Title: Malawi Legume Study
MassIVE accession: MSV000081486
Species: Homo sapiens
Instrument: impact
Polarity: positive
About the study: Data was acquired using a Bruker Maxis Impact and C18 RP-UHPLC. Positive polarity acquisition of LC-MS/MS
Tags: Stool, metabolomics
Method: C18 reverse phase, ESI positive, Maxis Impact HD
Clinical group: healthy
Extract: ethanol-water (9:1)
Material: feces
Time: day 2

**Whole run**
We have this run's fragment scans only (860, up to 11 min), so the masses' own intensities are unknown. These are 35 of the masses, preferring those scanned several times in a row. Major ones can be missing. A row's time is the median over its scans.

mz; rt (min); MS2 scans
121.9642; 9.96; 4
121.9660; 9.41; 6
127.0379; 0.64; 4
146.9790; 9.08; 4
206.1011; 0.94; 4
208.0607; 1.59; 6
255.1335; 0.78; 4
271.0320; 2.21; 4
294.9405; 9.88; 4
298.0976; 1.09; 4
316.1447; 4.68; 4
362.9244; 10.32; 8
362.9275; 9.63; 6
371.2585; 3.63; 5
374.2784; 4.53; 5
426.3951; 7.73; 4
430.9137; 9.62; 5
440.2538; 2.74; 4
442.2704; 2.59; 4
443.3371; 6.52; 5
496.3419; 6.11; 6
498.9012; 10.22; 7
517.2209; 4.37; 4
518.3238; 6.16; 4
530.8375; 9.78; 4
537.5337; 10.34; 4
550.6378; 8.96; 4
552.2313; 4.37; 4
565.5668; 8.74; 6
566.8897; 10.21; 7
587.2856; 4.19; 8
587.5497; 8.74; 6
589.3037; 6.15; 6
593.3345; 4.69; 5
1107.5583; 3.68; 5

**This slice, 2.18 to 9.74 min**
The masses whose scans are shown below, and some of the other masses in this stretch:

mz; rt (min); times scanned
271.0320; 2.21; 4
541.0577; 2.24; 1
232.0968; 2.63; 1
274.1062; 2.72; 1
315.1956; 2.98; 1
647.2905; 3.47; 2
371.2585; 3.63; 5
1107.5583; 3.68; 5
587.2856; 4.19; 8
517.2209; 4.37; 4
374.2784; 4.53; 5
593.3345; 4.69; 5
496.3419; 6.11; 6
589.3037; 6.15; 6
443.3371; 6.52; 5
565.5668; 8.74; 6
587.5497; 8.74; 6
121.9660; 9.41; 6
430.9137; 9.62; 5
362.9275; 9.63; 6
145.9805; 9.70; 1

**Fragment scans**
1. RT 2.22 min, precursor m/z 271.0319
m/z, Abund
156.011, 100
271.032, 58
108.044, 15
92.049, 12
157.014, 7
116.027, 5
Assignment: Level 2: sulfamethizole | C9H10N4O2S2 | [M+H]+ | Cc1nnc(NS(=O)(=O)c2ccc(N)cc2)s1.
Assigned peaks: 271.032: C9H11N4O2S2+ (precursor) | 156.011: C6H6NO2S+ from *S(=O)(=O)c1ccc(N)cc1 | 116.027: C3H6N3S+ | 108.044: C6H6NO+ | 92.049: C6H6N+ from *c1ccc(N)cc1

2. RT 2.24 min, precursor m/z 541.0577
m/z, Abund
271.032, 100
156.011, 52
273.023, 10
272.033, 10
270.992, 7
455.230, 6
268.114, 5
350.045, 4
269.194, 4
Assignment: Appears at about the same time as scan 1, and the two masses fit one molecule, C9H10N4O2S2, as [M+H]+ there and [2M+H]+ here. Going by this scan only: The ion at 271.032 would be the monomer if this is a proton-bound dimer. Candidate ion formulas, none certain: C16H23NaO17P+, score 0.14.

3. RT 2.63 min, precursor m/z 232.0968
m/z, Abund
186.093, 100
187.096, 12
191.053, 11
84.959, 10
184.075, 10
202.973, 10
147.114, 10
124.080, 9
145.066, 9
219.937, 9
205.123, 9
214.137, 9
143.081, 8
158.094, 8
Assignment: Ion C13H14NO3+, likely [M+H]+ of C13H13NO3; structure open. (p = 0.79).
Assigned peaks: 186.093: C12H12NO+ (loss of CH2O2) | 184.075: C12H10NO+ (loss of CH4O2) | 145.066: C10H9O+ (loss of C3H5NO2)

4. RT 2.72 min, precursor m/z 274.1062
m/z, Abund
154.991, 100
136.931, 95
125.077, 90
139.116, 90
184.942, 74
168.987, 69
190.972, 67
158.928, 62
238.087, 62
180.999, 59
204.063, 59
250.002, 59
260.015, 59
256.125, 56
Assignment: The ion is C13H17NNaO4+. Another ion of the same compound would help confirm this.

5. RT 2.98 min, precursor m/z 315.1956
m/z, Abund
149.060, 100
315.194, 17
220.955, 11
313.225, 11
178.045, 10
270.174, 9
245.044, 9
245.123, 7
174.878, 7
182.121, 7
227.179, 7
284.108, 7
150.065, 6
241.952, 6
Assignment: Best ion formula, uncertain: C20H27O3+. (p = 0.86).
Possible structures for C20H26O3 [M+H]+ (probability): Estradiol acetate, CC(=O)Oc1ccc2c(c1)CCC1C2CCC2(C)C(O)CCC12: 0.25 | CC(=O)c1cc(O)cc2c1C1CCC3(C)C(O)CCC3C1CC2: 0.04 | none of these: 0.71
Assigned peaks: 315.194: C20H27O3+ (precursor) | 227.179: C17H23+ (loss of C3H4O3) | 149.060: C9H9O2+

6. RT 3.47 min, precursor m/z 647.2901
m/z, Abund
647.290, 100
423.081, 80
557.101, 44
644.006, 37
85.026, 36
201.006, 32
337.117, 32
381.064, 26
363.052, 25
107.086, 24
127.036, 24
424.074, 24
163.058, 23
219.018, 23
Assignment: Fragments with one fitting formula: 107.086 C8H11+.

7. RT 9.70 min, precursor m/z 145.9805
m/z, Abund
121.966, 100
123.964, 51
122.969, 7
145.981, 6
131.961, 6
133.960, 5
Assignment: Likely inorganic or metal-containing ion. (p = 0.80)

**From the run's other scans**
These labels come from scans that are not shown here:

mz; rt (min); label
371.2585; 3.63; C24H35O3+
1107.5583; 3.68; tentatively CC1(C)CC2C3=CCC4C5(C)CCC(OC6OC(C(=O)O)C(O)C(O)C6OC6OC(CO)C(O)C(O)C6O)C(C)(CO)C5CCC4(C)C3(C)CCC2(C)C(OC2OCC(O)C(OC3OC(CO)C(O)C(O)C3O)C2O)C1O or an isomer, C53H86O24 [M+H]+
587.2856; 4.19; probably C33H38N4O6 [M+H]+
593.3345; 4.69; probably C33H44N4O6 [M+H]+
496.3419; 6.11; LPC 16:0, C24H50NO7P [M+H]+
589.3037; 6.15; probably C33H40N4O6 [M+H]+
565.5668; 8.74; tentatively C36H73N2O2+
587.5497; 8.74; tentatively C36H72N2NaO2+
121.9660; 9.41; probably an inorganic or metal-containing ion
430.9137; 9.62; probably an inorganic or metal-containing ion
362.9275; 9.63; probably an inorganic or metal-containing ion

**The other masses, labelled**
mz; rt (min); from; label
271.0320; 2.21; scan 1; putatively sulfamethizole, C9H10N4O2S2 [M+H]+, often an added standard
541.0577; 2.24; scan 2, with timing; probably [2M+H]+ of the molecule that gives 271.0320 (putatively sulfamethizole), often an added standard
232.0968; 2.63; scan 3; probably C13H13NO3 [M+H]+
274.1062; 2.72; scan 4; probably C13H17NNaO4+
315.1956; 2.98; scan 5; tentatively C20H27O3+
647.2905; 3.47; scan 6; unlabelled
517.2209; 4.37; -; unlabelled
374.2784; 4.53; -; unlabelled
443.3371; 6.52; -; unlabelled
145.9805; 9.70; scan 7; probably an inorganic or metal-containing ion

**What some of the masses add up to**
- At 2.21 min, 2 masses probably come from one molecule, putatively sulfamethizole (C9H10N4O2S2), often an added standard: 271.0320 [M+H]+ and 541.0577 [2M+H]+.